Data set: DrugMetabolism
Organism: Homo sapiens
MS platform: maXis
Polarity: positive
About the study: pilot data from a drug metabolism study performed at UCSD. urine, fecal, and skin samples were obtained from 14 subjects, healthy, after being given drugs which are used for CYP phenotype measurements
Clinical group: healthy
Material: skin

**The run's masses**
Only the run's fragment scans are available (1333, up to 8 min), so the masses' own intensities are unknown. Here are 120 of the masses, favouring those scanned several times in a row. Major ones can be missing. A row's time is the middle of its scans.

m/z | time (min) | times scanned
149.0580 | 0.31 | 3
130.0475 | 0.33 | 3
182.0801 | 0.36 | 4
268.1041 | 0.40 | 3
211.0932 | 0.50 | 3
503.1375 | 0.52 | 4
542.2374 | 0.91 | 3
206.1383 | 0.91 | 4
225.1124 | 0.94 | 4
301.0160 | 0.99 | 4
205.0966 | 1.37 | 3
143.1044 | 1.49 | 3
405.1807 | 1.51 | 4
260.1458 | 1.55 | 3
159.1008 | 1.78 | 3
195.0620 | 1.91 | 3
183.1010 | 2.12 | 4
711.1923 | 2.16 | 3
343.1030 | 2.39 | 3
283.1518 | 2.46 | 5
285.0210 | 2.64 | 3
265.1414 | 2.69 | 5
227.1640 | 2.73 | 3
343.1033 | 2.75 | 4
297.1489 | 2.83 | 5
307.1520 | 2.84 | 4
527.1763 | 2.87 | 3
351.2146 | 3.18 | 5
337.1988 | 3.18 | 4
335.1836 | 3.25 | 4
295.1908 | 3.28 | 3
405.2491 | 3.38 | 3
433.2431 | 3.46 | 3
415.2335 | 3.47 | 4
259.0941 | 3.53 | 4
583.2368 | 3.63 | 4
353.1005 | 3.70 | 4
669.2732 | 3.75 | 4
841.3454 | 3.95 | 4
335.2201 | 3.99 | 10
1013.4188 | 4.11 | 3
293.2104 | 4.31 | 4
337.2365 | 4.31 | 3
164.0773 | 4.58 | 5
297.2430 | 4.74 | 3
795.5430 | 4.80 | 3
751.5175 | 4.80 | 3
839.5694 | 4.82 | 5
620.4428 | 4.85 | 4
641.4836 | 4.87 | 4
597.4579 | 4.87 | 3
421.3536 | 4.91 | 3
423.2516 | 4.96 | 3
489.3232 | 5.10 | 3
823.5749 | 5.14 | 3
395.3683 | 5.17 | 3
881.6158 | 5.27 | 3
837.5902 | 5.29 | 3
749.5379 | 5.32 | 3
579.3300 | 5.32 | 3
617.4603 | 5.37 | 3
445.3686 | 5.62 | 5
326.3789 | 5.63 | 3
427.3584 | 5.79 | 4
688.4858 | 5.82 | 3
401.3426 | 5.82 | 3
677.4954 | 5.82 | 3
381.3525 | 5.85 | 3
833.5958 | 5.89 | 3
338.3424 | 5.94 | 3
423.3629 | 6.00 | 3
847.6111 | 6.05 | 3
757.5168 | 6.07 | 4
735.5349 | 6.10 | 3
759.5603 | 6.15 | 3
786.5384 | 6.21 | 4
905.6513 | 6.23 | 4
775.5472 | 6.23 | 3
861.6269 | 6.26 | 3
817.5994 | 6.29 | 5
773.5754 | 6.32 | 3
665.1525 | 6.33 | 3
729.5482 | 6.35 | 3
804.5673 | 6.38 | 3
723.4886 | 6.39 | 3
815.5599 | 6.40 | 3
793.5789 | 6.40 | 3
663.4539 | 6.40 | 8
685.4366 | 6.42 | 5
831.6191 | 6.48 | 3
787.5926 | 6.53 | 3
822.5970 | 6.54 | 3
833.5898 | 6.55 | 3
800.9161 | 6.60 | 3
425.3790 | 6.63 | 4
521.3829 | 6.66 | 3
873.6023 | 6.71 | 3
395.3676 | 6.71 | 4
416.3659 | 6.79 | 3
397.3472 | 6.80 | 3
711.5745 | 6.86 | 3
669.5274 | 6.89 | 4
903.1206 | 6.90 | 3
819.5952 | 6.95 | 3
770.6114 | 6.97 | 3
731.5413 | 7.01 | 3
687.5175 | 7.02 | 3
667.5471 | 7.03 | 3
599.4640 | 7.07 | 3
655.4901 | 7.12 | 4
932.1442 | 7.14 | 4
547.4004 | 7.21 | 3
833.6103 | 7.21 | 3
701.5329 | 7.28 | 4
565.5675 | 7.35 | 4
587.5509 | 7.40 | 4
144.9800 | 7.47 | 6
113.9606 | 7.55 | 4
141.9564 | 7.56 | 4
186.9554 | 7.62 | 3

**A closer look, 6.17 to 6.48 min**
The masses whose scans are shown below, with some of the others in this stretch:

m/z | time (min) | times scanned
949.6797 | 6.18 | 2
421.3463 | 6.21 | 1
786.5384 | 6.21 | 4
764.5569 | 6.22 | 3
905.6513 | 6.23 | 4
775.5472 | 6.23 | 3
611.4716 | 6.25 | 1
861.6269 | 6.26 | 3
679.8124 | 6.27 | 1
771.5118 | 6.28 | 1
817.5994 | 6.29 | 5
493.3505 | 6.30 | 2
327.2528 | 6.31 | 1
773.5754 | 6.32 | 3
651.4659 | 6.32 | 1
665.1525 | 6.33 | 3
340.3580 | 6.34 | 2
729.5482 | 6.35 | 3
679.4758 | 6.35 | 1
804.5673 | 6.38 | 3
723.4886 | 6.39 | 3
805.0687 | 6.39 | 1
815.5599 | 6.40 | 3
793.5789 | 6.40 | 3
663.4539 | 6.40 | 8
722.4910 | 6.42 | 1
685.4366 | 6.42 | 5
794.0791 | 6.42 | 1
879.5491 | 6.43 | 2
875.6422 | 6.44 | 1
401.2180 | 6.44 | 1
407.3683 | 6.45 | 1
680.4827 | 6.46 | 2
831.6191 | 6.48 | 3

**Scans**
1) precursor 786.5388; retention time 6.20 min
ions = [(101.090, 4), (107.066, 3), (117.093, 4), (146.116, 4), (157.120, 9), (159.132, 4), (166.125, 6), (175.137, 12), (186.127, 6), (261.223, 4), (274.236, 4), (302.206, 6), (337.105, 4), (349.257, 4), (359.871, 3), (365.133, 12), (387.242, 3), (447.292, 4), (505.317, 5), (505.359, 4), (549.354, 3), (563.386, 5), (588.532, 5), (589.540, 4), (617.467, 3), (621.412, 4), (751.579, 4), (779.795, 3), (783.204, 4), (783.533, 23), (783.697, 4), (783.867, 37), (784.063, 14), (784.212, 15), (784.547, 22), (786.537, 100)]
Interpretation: Best ion formula, uncertain: C46H77NO7P+. Another ion of the same compound would help confirm this.

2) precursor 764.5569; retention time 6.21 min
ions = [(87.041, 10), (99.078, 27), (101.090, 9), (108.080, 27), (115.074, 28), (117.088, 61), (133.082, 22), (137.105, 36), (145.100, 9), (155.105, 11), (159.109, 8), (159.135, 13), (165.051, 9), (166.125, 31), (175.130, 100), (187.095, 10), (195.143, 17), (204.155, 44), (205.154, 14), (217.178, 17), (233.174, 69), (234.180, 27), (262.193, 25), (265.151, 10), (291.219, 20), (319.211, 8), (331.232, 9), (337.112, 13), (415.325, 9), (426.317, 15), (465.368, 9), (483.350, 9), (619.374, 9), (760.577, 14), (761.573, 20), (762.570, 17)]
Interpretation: A weak lead: HexCer 36:2;O3, C42H79NO9, [M+Na]+. Another ion of the same compound would help confirm this. Estimated probability 0.57.

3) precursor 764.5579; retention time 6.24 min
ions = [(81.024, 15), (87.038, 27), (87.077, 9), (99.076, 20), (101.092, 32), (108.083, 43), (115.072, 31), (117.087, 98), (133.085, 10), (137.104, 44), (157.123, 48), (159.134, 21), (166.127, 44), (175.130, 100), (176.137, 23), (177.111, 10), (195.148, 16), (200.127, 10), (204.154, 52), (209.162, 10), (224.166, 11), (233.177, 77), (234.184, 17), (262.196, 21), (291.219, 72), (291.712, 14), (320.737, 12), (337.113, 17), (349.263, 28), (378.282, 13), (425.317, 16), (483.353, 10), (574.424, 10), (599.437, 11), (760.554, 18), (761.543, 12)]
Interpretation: Composition C42H79NNaO9+; not identified further. Another ion of the same compound would help confirm this. Much of the strong signal is not assigned to this ion.

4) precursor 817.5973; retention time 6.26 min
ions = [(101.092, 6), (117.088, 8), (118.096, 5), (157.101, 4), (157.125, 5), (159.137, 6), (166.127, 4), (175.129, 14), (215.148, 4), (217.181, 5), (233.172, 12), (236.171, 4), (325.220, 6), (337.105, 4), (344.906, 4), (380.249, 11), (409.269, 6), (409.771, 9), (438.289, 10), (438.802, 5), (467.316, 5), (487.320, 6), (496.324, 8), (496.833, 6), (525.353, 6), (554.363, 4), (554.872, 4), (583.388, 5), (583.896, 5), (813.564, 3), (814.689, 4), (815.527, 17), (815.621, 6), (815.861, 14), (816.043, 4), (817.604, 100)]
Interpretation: Fragments with one fitting formula: 157.101 C12H13+, 118.096 C4H12N3O+.

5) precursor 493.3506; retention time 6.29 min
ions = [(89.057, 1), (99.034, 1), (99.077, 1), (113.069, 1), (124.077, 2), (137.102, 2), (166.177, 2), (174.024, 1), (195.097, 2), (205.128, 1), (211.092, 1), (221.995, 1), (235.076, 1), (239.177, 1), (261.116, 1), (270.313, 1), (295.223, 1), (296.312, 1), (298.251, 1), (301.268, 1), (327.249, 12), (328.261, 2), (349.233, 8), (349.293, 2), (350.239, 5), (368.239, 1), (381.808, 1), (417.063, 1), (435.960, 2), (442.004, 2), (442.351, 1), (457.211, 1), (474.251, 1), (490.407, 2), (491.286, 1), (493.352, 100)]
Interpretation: Best ion formula, uncertain: C27H50NaO6+.

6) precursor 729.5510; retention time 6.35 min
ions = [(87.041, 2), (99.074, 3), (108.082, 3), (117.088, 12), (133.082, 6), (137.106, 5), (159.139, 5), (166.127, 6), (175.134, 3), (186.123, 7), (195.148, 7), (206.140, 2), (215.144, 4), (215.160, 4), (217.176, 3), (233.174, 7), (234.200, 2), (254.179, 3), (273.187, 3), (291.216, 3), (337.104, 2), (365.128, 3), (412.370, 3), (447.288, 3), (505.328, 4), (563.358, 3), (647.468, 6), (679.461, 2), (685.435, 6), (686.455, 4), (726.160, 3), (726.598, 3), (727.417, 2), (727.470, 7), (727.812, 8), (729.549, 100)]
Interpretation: Fragments with one fitting formula: 159.139 C9H19O2+, 108.082 C7H10N+.

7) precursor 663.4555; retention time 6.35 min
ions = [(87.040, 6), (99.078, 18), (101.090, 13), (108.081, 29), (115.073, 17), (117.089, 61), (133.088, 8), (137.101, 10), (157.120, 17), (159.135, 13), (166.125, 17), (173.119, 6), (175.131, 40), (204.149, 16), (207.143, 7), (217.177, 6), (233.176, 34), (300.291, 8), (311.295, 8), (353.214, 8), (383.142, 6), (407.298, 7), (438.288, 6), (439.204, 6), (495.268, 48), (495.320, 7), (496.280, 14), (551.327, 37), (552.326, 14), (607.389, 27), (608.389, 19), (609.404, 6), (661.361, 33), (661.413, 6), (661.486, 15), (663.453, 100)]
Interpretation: Neutral losses: C4H8 to 607.389. Composition C42H64O4P+; not identified further. This scan alone may not settle the call.

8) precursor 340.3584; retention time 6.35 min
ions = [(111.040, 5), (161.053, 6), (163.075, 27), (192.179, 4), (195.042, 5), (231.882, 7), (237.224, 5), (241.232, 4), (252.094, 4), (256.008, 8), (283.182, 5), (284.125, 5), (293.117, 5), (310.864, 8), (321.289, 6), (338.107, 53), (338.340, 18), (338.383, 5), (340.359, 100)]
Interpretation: Best ion formula, uncertain: C22H46NO+. This scan alone may not settle the call.

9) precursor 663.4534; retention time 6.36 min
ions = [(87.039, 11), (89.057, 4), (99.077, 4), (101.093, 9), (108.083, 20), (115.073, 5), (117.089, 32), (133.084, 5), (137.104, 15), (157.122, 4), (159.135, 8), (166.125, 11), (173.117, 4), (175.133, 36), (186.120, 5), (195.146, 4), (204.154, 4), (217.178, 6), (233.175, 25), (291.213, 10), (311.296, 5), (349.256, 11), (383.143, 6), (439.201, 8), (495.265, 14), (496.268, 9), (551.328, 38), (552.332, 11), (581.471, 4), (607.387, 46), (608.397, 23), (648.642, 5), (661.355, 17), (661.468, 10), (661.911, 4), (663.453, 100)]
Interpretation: Neutral losses: C4H8 to 607.387. [M+H]+ of C42H63O4P; a weak lead is Tris(2,4-di-tert-butylphenyl)phosphate, CC(C)(C)c1ccc(OP(=O)(Oc2ccc(C(C)(C)C)cc2C(C)(C)C)Oc2ccc(C(C)(C)C)cc2C(C)(C)C)c(C(C)(C)C)c1 or something close to it.

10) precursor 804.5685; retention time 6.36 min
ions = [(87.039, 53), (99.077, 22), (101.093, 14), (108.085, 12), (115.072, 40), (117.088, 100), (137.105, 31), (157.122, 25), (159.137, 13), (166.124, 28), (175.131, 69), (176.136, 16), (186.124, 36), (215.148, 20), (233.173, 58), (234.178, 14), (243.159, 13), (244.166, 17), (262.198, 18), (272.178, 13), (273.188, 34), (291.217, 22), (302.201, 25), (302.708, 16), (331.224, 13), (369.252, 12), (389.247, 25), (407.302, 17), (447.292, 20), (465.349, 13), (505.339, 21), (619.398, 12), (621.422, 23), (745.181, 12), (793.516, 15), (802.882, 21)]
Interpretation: Best ion formula, uncertain: C45H79N3O7P+. Another ion of the same compound would help confirm this. Estimated probability 0.51.

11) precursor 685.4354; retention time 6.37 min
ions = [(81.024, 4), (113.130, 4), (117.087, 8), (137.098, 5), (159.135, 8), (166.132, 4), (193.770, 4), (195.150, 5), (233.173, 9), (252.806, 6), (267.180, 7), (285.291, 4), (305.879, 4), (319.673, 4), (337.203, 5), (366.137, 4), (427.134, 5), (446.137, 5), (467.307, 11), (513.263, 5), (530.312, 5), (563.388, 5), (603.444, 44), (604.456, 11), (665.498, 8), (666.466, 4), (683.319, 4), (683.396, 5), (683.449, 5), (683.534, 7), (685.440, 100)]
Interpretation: Appears at about the same time as scan 9, and the two masses fit one molecule, C42H63O4P, as [M+H]+ there and [M+Na]+ here. That would make the ion C42H63NaO4P+.

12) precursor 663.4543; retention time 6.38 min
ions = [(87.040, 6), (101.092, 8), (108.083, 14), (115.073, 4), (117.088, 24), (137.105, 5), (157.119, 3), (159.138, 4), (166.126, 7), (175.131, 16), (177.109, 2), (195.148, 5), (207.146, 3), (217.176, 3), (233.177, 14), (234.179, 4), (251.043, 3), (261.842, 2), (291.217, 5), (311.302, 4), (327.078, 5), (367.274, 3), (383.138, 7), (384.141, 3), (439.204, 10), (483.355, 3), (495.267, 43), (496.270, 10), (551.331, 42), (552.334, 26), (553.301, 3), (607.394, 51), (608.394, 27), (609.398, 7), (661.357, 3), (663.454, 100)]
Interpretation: Level 3: C42H63O4P | [M+H]+ | Tris(2,4-di-tert-butylphenyl)phosphate or isomer | CC(C)(C)c1ccc(OP(=O)(Oc2ccc(C(C)(C)C)cc2C(C)(C)C)Oc2ccc(C(C)(C)C)cc2C(C)(C)C)c(C(C)(C)C)c1. Compound class: Organic acids and derivatives > Organic phosphoric acids and derivatives.

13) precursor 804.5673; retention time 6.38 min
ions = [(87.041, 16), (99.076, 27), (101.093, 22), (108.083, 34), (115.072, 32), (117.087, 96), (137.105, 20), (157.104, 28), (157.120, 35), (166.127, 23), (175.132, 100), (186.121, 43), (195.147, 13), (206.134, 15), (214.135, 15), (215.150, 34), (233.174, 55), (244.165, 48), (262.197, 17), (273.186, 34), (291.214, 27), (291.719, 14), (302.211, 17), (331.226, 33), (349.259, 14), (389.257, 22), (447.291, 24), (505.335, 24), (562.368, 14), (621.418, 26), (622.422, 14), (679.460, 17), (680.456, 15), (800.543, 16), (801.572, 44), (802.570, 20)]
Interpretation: Best ion formula, uncertain: C45H79N3O7P+. Another ion of the same compound would help confirm this. Estimated probability 0.56.

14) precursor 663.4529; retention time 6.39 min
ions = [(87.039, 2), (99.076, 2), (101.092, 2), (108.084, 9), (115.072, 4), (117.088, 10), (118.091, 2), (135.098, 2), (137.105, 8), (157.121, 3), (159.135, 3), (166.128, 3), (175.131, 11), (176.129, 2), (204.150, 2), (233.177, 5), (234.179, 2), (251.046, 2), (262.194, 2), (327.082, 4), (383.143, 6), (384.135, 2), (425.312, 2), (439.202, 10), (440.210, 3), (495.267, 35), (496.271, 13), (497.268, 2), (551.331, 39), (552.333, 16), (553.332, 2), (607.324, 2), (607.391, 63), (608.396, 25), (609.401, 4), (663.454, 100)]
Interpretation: Level 3: C42H63O4P | [M+H]+ | Tris(2,4-di-tert-butylphenyl)phosphate or isomer | CC(C)(C)c1ccc(OP(=O)(Oc2ccc(C(C)(C)C)cc2C(C)(C)C)Oc2ccc(C(C)(C)C)cc2C(C)(C)C)c(C(C)(C)C)c1. Belongs to Organic acids and derivatives / Organic phosphoric acids and derivatives.

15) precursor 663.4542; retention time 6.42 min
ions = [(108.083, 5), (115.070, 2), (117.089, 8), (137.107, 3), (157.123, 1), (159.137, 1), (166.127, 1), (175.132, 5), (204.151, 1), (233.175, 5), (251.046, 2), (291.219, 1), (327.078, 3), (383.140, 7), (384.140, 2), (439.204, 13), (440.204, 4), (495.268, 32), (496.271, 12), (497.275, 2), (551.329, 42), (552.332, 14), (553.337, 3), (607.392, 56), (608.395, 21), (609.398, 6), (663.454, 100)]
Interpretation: Putatively Tris(2,4-di-tert-butylphenyl)phosphate (C42H63O4P, [M+H]+): CC(C)(C)c1ccc(OP(=O)(Oc2ccc(C(C)(C)C)cc2C(C)(C)C)Oc2ccc(C(C)(C)C)cc2C(C)(C)C)c(C(C)(C)C)c1. Compound class: Organic acids and derivatives / Organic phosphoric acids and derivatives.

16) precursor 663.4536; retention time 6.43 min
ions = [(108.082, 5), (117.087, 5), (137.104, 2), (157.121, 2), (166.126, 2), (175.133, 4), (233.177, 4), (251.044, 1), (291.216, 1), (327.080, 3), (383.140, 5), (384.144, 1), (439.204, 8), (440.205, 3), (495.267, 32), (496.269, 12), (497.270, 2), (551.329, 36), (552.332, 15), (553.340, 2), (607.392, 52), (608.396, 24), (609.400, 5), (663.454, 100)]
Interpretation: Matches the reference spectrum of Tris(2,4-di-tert-butylphenyl)phosphate. Formula C42H63O4P, ion [M+H]+, structure CC(C)(C)c1ccc(OP(=O)(Oc2ccc(C(C)(C)C)cc2C(C)(C)C)Oc2ccc(C(C)(C)C)cc2C(C)(C)C)c(C(C)(C)C)c1.

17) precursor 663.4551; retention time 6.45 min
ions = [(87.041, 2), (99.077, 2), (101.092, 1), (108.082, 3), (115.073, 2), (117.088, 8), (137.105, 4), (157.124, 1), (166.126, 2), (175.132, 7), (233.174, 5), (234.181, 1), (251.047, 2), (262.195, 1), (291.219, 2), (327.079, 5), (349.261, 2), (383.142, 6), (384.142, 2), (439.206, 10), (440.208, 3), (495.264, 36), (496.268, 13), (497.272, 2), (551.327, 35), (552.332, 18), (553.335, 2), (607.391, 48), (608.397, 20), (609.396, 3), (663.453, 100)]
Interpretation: Neutral formula C42H63O4P ([M+H]+); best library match Tris(2,4-di-tert-butylphenyl)phosphate, SMILES CC(C)(C)c1ccc(OP(=O)(Oc2ccc(C(C)(C)C)cc2C(C)(C)C)Oc2ccc(C(C)(C)C)cc2C(C)(C)C)c(C(C)(C)C)c1. (Organic acids and derivatives > Organic phosphoric acids and derivatives)

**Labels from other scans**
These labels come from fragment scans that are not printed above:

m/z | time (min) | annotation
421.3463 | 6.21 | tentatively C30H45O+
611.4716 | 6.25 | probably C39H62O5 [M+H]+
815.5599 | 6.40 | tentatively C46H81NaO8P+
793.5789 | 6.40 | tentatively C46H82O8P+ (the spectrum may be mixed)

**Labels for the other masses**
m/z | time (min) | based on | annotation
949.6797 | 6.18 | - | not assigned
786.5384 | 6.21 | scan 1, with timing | tentatively C46H77NO7P+, though it may just be [M+2Na-H]+ of the molecule that gives 764.5569 (tentatively HexCer 36:2;O3)
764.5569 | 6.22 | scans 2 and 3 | tentatively HexCer 36:2;O3, C42H79NO9 [M+Na]+
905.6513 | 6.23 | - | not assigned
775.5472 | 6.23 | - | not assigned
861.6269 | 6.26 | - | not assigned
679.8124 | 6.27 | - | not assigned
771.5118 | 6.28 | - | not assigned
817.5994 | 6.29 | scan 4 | not assigned
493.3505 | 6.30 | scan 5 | tentatively C27H50NaO6+
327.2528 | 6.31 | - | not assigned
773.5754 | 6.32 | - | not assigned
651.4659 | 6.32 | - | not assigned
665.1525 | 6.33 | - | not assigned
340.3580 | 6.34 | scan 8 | tentatively C22H46NO+
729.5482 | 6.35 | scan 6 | not assigned
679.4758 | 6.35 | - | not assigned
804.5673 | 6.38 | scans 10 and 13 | tentatively C45H79N3O7P+
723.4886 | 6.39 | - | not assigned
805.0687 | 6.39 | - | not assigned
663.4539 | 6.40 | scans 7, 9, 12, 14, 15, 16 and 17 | putatively Tris(2,4-di-tert-butylphenyl)phosphate, C42H63O4P [M+H]+, usually a lab contaminant
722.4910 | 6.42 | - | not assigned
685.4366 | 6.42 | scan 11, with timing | probably [M+Na]+ of the molecule that gives 663.4539 (putatively Tris(2,4-di-tert-butylphenyl)phosphate), usually a lab contaminant
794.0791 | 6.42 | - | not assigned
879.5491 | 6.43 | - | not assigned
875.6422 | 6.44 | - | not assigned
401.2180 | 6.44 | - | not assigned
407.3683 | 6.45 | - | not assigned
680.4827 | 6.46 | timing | probably [M+NH4]+ of the molecule that gives 663.4539 (putatively Tris(2,4-di-tert-butylphenyl)phosphate), usually a lab contaminant
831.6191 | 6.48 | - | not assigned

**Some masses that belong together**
- At 6.40 min, 3 masses probably come from one molecule, putatively Tris(2,4-di-tert-butylphenyl)phosphate (C42H63O4P), usually a lab contaminant: 663.4539 [M+H]+, 685.4366 [M+Na]+ and 680.4827 [M+NH4]+.